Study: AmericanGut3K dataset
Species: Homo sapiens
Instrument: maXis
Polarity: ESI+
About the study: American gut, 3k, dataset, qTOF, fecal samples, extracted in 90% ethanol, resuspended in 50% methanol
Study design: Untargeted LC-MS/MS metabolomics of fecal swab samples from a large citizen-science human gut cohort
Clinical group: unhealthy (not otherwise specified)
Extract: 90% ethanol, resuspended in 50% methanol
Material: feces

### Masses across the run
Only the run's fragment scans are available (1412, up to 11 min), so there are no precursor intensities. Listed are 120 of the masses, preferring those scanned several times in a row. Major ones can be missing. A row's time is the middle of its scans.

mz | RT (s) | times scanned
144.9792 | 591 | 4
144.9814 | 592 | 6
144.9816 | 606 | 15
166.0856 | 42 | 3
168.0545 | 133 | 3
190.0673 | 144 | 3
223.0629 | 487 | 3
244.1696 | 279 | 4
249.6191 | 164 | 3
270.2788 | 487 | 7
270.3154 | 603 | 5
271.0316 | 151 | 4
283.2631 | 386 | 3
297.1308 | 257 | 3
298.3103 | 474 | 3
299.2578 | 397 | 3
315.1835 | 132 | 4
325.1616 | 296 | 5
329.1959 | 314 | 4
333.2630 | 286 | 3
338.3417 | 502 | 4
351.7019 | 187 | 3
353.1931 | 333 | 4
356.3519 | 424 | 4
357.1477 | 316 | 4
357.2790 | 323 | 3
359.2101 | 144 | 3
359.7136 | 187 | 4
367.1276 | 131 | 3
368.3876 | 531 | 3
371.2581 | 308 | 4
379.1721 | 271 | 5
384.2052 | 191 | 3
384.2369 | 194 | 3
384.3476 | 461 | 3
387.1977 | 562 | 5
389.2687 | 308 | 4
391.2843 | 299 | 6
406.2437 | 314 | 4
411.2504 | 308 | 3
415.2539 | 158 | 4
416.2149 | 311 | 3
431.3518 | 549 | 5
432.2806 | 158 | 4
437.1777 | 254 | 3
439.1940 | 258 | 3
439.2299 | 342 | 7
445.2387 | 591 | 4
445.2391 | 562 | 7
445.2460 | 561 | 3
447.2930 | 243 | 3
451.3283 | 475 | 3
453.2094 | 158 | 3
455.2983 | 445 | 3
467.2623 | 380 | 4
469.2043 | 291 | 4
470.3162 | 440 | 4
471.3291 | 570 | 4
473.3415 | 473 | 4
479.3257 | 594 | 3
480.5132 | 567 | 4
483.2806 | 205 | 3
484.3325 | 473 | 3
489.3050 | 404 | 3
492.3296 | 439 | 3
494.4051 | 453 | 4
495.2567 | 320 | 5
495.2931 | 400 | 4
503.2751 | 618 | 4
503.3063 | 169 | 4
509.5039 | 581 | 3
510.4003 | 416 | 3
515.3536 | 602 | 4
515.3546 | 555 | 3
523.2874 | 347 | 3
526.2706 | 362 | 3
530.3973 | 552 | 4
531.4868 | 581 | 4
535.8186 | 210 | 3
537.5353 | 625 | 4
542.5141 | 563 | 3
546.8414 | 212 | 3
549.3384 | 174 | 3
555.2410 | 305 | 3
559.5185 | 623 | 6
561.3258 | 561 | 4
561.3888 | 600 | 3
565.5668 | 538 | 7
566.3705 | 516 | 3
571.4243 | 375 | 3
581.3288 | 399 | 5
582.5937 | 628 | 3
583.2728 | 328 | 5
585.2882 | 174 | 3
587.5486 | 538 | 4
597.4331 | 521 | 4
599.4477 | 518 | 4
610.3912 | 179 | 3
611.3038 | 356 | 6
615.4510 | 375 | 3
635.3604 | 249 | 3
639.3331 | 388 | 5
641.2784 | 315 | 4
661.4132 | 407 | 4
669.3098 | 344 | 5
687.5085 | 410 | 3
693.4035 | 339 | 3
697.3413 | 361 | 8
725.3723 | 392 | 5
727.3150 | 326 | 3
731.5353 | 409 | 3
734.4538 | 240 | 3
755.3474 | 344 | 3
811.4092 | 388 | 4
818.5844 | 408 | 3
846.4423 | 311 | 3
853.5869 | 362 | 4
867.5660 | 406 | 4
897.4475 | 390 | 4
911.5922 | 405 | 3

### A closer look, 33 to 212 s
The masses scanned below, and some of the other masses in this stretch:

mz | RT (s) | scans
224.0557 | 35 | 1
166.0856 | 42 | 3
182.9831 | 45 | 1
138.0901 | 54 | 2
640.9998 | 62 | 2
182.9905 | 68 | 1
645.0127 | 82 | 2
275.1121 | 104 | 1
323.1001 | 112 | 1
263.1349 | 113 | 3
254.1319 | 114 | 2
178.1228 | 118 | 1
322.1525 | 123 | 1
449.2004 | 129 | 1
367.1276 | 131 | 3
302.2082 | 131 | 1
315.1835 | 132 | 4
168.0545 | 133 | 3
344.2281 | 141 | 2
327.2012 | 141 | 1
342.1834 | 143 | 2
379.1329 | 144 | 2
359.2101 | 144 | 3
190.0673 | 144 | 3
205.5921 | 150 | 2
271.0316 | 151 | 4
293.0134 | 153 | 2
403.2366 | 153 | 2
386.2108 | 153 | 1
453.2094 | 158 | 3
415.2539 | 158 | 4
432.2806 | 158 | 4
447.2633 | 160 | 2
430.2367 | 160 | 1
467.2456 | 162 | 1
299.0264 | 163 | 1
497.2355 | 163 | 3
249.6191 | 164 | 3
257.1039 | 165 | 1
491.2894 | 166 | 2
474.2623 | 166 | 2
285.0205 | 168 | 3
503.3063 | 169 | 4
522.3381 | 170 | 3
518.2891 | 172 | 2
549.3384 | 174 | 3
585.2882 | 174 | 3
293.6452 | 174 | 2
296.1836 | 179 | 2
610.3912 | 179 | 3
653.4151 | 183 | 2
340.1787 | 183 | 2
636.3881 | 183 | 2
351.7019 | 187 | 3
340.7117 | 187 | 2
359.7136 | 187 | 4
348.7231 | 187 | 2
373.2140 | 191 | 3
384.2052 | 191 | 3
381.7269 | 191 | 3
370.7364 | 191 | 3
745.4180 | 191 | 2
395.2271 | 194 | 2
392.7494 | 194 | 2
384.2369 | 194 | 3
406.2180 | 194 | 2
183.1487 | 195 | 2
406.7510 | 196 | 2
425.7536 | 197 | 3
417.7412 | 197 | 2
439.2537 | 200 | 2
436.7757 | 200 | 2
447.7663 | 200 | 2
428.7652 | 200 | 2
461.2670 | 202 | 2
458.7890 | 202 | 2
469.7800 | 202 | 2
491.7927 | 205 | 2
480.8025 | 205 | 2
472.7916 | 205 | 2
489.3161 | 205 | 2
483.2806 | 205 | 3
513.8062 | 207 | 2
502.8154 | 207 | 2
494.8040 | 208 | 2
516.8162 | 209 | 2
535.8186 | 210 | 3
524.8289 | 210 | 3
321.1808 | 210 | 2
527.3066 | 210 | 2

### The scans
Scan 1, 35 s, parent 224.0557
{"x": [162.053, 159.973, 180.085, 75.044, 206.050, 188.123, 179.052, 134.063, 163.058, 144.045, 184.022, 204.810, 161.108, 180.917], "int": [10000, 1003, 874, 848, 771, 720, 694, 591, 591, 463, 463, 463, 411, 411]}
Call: The ion is C10H10NO5+. A better scan would help confirm this.

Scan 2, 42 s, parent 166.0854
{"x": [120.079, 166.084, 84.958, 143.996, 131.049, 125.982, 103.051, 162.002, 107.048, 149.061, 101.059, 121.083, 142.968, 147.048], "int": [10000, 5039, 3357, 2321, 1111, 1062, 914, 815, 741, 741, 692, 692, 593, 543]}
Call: The ion is C9H12NO2+. A better scan would help confirm this.

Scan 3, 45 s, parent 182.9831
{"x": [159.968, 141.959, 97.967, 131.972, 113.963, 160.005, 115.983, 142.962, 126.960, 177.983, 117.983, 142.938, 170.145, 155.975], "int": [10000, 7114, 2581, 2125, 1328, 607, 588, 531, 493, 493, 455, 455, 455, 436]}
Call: Likely inorganic or metal-containing ion.

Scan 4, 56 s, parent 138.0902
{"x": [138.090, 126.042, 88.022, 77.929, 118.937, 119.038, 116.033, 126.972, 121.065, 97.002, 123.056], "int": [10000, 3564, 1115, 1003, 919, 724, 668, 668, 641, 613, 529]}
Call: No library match. No confident formula. Small ions: 121.065 C8H9O+.

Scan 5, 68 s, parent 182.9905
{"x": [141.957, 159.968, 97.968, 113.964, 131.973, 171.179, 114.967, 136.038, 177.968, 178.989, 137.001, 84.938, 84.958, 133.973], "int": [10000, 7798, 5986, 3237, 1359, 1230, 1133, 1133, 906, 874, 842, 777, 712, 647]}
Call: Likely inorganic or metal-containing ion.

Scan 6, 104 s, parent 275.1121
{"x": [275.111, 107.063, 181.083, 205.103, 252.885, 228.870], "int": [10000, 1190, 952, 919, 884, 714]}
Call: Best ion formula, uncertain: C10H20NaO7+. Another ion of the same compound would help confirm this.

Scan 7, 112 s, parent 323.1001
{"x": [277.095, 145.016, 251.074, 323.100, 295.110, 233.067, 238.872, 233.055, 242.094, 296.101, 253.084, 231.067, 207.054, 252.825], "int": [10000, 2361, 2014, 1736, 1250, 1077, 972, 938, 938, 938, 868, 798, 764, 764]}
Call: Best ion formula, uncertain: C18H15N2O4+. A better scan would help confirm this.

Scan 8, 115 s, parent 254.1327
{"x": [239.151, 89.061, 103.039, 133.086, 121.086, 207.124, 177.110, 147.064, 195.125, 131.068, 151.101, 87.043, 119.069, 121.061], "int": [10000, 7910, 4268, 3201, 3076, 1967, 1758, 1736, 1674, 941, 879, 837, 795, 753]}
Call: Reads as magnesium adduct ion (MgC8H21N3O3Na+).

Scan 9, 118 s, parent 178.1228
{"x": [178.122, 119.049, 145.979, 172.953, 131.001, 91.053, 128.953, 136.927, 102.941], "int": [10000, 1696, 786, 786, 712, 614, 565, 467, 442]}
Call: The ion is C11H16NO+.

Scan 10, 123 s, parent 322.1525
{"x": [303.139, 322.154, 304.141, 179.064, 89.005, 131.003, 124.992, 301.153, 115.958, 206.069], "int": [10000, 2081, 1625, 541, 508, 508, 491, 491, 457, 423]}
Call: Best ion formula, uncertain: C19H20N3O2+. A better scan would help confirm this.

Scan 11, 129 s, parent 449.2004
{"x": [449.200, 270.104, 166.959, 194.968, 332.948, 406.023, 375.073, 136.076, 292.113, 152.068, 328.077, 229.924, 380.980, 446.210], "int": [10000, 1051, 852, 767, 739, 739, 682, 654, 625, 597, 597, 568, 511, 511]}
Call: Best ion formula, uncertain: C19H30N4NaO7+. Another ion of the same compound would help confirm this.

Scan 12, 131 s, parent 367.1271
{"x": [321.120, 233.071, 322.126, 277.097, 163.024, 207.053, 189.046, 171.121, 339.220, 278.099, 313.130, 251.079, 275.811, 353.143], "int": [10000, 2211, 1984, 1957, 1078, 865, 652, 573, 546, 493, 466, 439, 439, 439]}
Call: Best ion formula, uncertain: C20H19N2O5+. A better scan would help confirm this.

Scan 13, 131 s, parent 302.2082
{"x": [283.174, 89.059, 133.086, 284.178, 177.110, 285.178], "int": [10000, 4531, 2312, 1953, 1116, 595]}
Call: Reads as magnesium adduct ion (MgC16H31O2Na+).

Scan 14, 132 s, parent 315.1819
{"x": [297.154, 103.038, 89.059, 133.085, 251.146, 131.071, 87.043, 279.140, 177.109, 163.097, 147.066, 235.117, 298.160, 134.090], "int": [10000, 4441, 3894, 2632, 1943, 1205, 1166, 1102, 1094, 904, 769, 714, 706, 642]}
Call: Reads as magnesium adduct ion (MgC15H31O3S+).

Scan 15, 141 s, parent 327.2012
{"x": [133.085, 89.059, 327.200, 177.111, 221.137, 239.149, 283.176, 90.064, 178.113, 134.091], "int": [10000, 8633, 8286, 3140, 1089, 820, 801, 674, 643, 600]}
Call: heptaethylene glycol, OCCOCCOCCOCCOCCOCCOCCO; C14H30O8, [M+H]+. No standard was run.
Assigned peaks: 89.059 C4H9O2+; 133.085 C6H13O3+; 221.137 C10H21O5+; 239.149 C10H23O6+; 283.176 C12H27O7+; 327.200 precursor
Structure candidates for C14H30O8 [M+H]+, most likely first: 0.96 heptaethylene glycol, OCCOCCOCCOCCOCCOCCOCCO; 0.04 other

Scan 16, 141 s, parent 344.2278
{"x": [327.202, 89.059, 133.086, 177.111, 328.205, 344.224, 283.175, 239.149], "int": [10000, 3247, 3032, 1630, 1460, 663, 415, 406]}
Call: Appears at about the same time as scan 15, and together they fit one molecule, C14H30O8, as [M+H]+ there and [M+NH4]+ here. heptaethylene glycol, OCCOCCOCCOCCOCCOCCOCCO; C14H30O8, [M+NH4]+. No standard was run.
Assigned peaks: 89.059 C4H9O2+; 133.086 C6H13O3+; 177.111 C8H17O4+; 239.149 C10H23O6+; 283.175 C12H27O7+; 327.202 C14H31O8+; 344.224 precursor
Structure candidates for C14H30O8 [M+NH4]+, most likely first: 0.97 heptaethylene glycol, OCCOCCOCCOCCOCCOCCOCCO; 0.03 other

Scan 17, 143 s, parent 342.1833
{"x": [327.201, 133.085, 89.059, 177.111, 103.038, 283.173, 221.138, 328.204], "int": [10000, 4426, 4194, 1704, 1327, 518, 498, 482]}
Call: Reads as magnesium adduct ion (MgC18H28N3S+).

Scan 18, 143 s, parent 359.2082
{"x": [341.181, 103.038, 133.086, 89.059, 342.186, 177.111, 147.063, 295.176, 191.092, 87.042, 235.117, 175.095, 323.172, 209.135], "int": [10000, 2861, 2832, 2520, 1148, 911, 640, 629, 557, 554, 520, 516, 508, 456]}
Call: Reads as magnesium adduct ion (MgC17H35O4S+).

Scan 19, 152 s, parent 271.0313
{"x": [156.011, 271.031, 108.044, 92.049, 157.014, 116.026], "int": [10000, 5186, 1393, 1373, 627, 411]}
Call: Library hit: sulfamethizole; C9H10N4O2S2; [M+H]+; c1(NS(=O)(=O)c2ccc(N)cc2)nnc(C)s1.
Assigned peaks: 92.049 C6H6N+; 108.044 C6H6NO+; 156.011 C6H6NO2S+; 271.031 precursor

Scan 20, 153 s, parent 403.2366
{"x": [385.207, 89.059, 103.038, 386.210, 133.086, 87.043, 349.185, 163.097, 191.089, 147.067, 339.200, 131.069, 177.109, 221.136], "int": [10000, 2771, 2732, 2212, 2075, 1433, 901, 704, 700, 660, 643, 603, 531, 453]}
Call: Reads as magnesium adduct ion (MgC14H36N4O6Na+).

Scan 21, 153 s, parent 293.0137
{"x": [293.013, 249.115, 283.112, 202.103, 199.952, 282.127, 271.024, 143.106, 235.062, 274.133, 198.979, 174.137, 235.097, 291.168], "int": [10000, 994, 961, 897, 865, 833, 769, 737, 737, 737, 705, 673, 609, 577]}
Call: Comes out with scan 19, and the two masses fit one molecule, C9H10N4O2S2, as [M+H]+ there and [M+Na]+ here. That would make the ion C9H10N4NaO2S2+.

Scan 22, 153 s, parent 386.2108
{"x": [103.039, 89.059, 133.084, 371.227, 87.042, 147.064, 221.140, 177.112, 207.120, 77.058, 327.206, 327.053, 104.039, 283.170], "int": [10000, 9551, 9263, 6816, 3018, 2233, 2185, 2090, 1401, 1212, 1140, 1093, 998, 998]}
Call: Reads as magnesium adduct ion (MgC13H34N2O9+).

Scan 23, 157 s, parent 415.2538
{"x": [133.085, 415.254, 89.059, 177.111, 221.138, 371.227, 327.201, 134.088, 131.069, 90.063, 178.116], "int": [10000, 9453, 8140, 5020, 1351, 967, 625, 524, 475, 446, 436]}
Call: Nonaethylene glycol, C18H38O10, [M+H]+, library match (level 2). SMILES OCCOCCOCCOCCOCCOCCOCCOCCOCCO.
Assigned peaks: 89.059 C4H9O2+; 131.069 C6H11O3+; 133.085 C6H13O3+; 177.111 C8H17O4+; 221.138 C10H21O5+; 327.201 C14H31O8+; 371.227 C16H35O9+; 415.254 precursor

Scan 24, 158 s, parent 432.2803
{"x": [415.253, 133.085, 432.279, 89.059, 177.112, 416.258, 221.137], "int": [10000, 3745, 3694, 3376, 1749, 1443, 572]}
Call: Elutes with scan 23, and together they fit one molecule, C18H38O10, as [M+H]+ there and [M+NH4]+ here. [M+NH4]+ of C18H38O10, probably Nonaethylene glycol, OCCOCCOCCOCCOCCOCCOCCOCCOCCO. Class: Organooxygen compounds.
Assigned peaks: 89.059 C4H9O2+; 133.085 C6H13O3+; 177.112 C8H17O4+; 221.137 C10H21O5+; 415.253 C18H39O10+; 432.279 precursor
Structure candidates for C18H38O10 [M+NH4]+, most likely first: 0.87 Nonaethylene glycol, OCCOCCOCCOCCOCCOCCOCCOCCOCCO; 0.13 other

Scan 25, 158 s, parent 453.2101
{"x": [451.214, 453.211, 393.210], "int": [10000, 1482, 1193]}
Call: Appears at about the same time as scan 23, and the two masses fit one molecule, C18H38O10, as [M+H]+ there and [M+K]+ here. So this ion is probably C18H38KO10+.

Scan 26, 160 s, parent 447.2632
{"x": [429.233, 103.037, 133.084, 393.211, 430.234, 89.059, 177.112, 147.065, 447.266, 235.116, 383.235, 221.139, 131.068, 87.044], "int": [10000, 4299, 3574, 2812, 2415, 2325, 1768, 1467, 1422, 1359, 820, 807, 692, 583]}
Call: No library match. No confident formula. Small ions: 89.059 C4H9O2+, 87.044 C4H7O2+. Often a marker: 89.059 (polyethylene glycol unit); isomers are possible.

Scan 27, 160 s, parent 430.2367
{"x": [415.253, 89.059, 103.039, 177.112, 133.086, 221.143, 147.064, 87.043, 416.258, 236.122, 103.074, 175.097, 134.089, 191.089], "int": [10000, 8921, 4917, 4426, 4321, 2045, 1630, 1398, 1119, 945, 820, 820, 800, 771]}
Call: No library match. No confident formula. Small ions: 133.086 C6H13O3+, 103.039 C4H7O3+, 89.059 C4H9O2+. Often a marker: 133.086 (polyethylene glycol unit), 89.059 (polyethylene glycol unit); isomers are possible.

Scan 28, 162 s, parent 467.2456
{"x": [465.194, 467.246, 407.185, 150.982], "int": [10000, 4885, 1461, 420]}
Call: Best ion formula, uncertain: C19H40NaO11+. Another ion of the same compound would help confirm this. Much of the strong signal is not assigned to this ion.

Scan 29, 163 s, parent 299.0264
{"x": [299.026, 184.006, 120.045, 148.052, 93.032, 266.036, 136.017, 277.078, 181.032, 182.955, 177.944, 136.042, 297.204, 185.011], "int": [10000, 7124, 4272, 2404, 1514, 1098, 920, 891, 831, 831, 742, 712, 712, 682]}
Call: C10H11N4O3S2+; most likely C10H10N4O3S2 as [M+H]+. No structure assigned.
Assigned peaks: 93.032 C4H3N3+•; 120.045 C7H6NO+; 184.006 C7H6NO3S+; 299.026 precursor
Structure candidates for C10H10N4O3S2 [M+H]+, most likely first: 0.18 Cc1nnc(NS(=O)(=O)c2ccc(NC=O)cc2)s1 (in silico); 0.04 4-[(5-methyl-1,3,4-thiadiazol-2-yl)sulfamoyl]benzamide, Cc1nnc(NS(=O)(=O)c2ccc(C(N)=O)cc2)s1; 0.78 other

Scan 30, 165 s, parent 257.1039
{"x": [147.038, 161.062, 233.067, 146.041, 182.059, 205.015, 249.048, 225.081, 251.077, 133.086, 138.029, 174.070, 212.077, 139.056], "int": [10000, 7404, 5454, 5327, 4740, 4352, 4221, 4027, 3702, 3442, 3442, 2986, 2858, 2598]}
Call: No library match. No confident formula. Small ions: 138.029 C5H4N3O2+, 133.086 C6H13O3+. Often a marker: 133.086 (polyethylene glycol unit); isomers are possible.

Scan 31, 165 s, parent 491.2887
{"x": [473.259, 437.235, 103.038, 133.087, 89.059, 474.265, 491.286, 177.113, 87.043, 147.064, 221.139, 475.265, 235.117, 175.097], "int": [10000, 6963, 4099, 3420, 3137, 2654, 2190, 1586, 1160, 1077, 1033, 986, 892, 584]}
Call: Best ion formula, uncertain: C28H44O5P+. This spectrum alone may not be enough to confirm it.

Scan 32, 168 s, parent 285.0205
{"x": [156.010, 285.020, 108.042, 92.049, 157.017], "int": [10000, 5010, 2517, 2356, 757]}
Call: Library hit: Sulfachloropyridazine; C10H9ClN4O2S; [M+H]+; Nc1ccc(S(=O)(=O)Nc2ccc(Cl)nn2)cc1. Could also be Sulfaclozine (Nc1ccc(S(=O)(=O)Nc2cncc(Cl)n2)cc1).
Assigned peaks: 92.049 C6H6N+; 108.042 C4H4N4+•; 156.010 C6H6NO2S+; 285.020 precursor

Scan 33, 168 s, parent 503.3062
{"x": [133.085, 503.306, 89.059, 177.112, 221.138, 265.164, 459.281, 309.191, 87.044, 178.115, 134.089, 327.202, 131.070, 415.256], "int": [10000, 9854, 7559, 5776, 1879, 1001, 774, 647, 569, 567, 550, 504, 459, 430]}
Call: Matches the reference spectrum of undecaethylene glycol. Formula C22H46O12, ion [M+H]+, structure OCCOCCOCCOCCOCCOCCOCCOCCOCCOCCOCCO. Stereochemistry is not determined.
Assigned peaks: 87.044 C4H7O2+; 89.059 C4H9O2+; 131.070 C6H11O3+; 133.085 C6H13O3+; 177.112 C8H17O4+; 221.138 C10H21O5+; 265.164 C12H25O6+; 327.202 C14H31O8+; 459.281 C20H43O11+; 503.306 precursor

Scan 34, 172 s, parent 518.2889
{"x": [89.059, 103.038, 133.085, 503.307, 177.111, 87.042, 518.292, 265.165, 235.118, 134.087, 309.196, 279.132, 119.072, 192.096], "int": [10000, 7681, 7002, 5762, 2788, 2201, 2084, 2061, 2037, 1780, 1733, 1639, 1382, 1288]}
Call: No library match. No confident formula. Small ions: 103.038 C4H7O3+, 89.059 C4H9O2+. Often a marker: 89.059 (polyethylene glycol unit); isomers are possible.

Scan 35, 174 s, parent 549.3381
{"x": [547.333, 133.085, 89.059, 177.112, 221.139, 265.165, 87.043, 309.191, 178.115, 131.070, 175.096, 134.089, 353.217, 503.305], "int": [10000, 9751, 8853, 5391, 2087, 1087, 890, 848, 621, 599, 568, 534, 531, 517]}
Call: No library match. No confident formula. Small ions: 89.059 C4H9O2+, 87.043 C4H7O2+. Often a marker: 89.059 (polyethylene glycol unit); isomers are possible.

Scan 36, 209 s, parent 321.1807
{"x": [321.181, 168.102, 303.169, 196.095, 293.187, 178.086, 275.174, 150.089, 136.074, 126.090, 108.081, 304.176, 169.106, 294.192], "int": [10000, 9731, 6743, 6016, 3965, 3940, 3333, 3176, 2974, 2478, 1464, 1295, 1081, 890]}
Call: C17H25N2O4+; most likely C17H24N2O4 as [M+H]+. No structure assigned.
Assigned peaks: 108.081 C7H10N+; 126.090 C7H12NO+; 168.102 C9H14NO2+; 178.086 C10H12NO2+; 196.095 C10H14NO3+; 275.174 C16H23N2O2+; 303.169 C17H23N2O3+; 304.176 C17H24N2O3+•; 321.181 precursor

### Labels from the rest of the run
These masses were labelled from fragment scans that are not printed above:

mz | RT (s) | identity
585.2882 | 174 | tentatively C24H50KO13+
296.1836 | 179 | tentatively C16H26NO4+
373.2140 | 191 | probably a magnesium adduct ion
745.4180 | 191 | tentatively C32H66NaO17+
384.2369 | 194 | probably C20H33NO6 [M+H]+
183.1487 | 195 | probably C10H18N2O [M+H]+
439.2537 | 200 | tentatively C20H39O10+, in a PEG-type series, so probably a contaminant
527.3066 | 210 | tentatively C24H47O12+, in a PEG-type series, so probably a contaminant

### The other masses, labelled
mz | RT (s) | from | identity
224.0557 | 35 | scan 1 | probably C10H10NO5+
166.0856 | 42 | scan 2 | probably C9H12NO2+
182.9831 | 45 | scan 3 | probably an inorganic or metal-containing ion
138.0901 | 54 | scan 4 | unassigned
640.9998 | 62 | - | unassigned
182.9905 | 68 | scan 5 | probably an inorganic or metal-containing ion
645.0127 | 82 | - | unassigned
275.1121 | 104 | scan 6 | tentatively C10H20NaO7+
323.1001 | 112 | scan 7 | tentatively C18H15N2O4+
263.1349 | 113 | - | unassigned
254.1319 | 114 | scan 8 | probably a magnesium adduct ion
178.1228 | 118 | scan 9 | probably C11H16NO+
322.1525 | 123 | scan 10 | tentatively C19H20N3O2+
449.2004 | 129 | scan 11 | tentatively C19H30N4NaO7+
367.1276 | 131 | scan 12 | tentatively C20H19N2O5+
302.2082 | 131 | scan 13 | probably a magnesium adduct ion
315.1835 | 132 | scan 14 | probably a magnesium adduct ion, in a PEG-type series, so probably a contaminant
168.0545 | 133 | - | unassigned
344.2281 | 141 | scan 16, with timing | probably [M+NH4]+ of the molecule that gives 327.2012 (heptaethylene glycol), usually a lab contaminant
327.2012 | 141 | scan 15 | heptaethylene glycol, C14H30O8 [M+H]+, usually a lab contaminant
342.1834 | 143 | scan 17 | probably a magnesium adduct ion, in a PEG-type series, so probably a contaminant
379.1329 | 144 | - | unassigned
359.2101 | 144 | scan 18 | probably a magnesium adduct ion, in a PEG-type series, so probably a contaminant
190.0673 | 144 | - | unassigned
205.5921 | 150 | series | probably a PEG-type polymer or detergent, one of a series with steps of C2H4O
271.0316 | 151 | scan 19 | putatively sulfamethizole, C9H10N4O2S2 [M+H]+, often an added standard
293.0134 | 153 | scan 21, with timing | probably [M+Na]+ of the molecule that gives 271.0316 (putatively sulfamethizole), often an added standard
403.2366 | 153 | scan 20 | probably a magnesium adduct ion, in a PEG-type series, so probably a contaminant
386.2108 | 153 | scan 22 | probably a magnesium adduct ion, in a PEG-type series, so probably a contaminant
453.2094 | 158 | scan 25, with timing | probably [M+K]+ of the molecule that gives 415.2539 (putatively Nonaethylene glycol), usually a lab contaminant
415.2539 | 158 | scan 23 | putatively Nonaethylene glycol, C18H38O10 [M+H]+, usually a lab contaminant
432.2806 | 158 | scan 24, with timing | probably [M+NH4]+ of the molecule that gives 415.2539 (putatively Nonaethylene glycol), usually a lab contaminant
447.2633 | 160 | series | probably a PEG-type polymer or detergent, one of a series with steps of C2H4O
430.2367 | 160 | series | probably a PEG-type polymer or detergent, one of a series with steps of C2H4O
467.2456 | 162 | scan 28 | tentatively C19H40NaO11+ (the spectrum may be mixed)
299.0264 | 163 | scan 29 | probably C10H10N4O3S2 [M+H]+
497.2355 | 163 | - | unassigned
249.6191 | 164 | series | probably a PEG-type polymer or detergent, one of a series with steps of C2H4O
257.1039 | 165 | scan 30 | unassigned
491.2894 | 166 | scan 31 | tentatively C28H44O5P+, in a PEG-type series, so probably a contaminant
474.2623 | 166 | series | probably a PEG-type polymer or detergent, one of a series with steps of C2H4O
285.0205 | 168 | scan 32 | putatively Sulfachloropyridazine or an isomer, C10H9ClN4O2S [M+H]+, often an added standard
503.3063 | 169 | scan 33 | putatively undecaethylene glycol, C22H46O12 [M+H]+, usually a lab contaminant
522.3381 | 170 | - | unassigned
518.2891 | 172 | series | probably a PEG-type polymer or detergent, one of a series with steps of C2H4O
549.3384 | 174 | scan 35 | unassigned
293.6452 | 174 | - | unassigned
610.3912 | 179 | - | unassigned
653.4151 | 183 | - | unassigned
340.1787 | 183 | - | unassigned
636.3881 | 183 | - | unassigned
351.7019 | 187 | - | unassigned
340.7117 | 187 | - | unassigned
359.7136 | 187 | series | probably a PEG-type polymer or detergent, one of a series with steps of C2H4O
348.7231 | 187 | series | probably a PEG-type polymer or detergent, one of a series with steps of C2H4O
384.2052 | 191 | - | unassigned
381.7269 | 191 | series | probably a PEG-type polymer or detergent, one of a series with steps of C2H4O
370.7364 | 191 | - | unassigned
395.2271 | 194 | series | probably a PEG-type polymer or detergent, one of a series with steps of C2H4O
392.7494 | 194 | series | probably a PEG-type polymer or detergent, one of a series with steps of C2H4O
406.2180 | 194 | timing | probably [M+Na]+ of the molecule that gives 384.2369 (C20H33NO6)
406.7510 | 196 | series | probably a PEG-type polymer or detergent, one of a series with steps of C2H4O
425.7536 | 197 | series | probably a PEG-type polymer or detergent, one of a series with steps of C2H4O
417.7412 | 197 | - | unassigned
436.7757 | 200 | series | probably a PEG-type polymer or detergent, one of a series with steps of C2H4O
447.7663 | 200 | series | probably a PEG-type polymer or detergent, one of a series with steps of C2H4O
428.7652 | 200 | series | probably a PEG-type polymer or detergent, one of a series with steps of C2H4O
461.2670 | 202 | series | probably a PEG-type polymer or detergent, one of a series with steps of C2H4O
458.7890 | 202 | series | probably a PEG-type polymer or detergent, one of a series with steps of C2H4O
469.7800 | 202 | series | probably a PEG-type polymer or detergent, one of a series with steps of C2H4O
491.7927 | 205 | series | probably a PEG-type polymer or detergent, one of a series with steps of C2H4O
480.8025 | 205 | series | probably a PEG-type polymer or detergent, one of a series with steps of C2H4O
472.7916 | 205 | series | probably a PEG-type polymer or detergent, one of a series with steps of C2H4O
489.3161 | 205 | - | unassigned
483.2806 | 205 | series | probably a PEG-type polymer or detergent, one of a series with steps of C2H4O
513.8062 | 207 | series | probably a PEG-type polymer or detergent, one of a series with steps of C2H4O
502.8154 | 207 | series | probably a PEG-type polymer or detergent, one of a series with steps of C2H4O
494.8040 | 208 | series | probably a PEG-type polymer or detergent, one of a series with steps of C2H4O
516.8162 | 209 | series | probably a PEG-type polymer or detergent, one of a series with steps of C2H4O
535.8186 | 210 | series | probably a PEG-type polymer or detergent, one of a series with steps of C2H4O
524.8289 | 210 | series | probably a PEG-type polymer or detergent, one of a series with steps of C2H4O
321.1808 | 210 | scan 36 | probably C17H24N2O4 [M+H]+

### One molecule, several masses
- At 141 s, 2 masses probably come from one molecule, heptaethylene glycol (C14H30O8), usually a lab contaminant: 327.2012 [M+H]+ and 344.2281 [M+NH4]+.
- At 151 s, 2 masses probably come from one molecule, putatively sulfamethizole (C9H10N4O2S2), often an added standard: 271.0316 [M+H]+ and 293.0134 [M+Na]+.
- At 158 s, 3 masses probably come from one molecule, putatively Nonaethylene glycol (C18H38O10), usually a lab contaminant: 415.2539 [M+H]+, 432.2806 [M+NH4]+ and 453.2094 [M+K]+.
- At 194 s, 2 masses probably come from one molecule, C20H33NO6: 384.2369 [M+H]+ and 406.2180 [M+Na]+.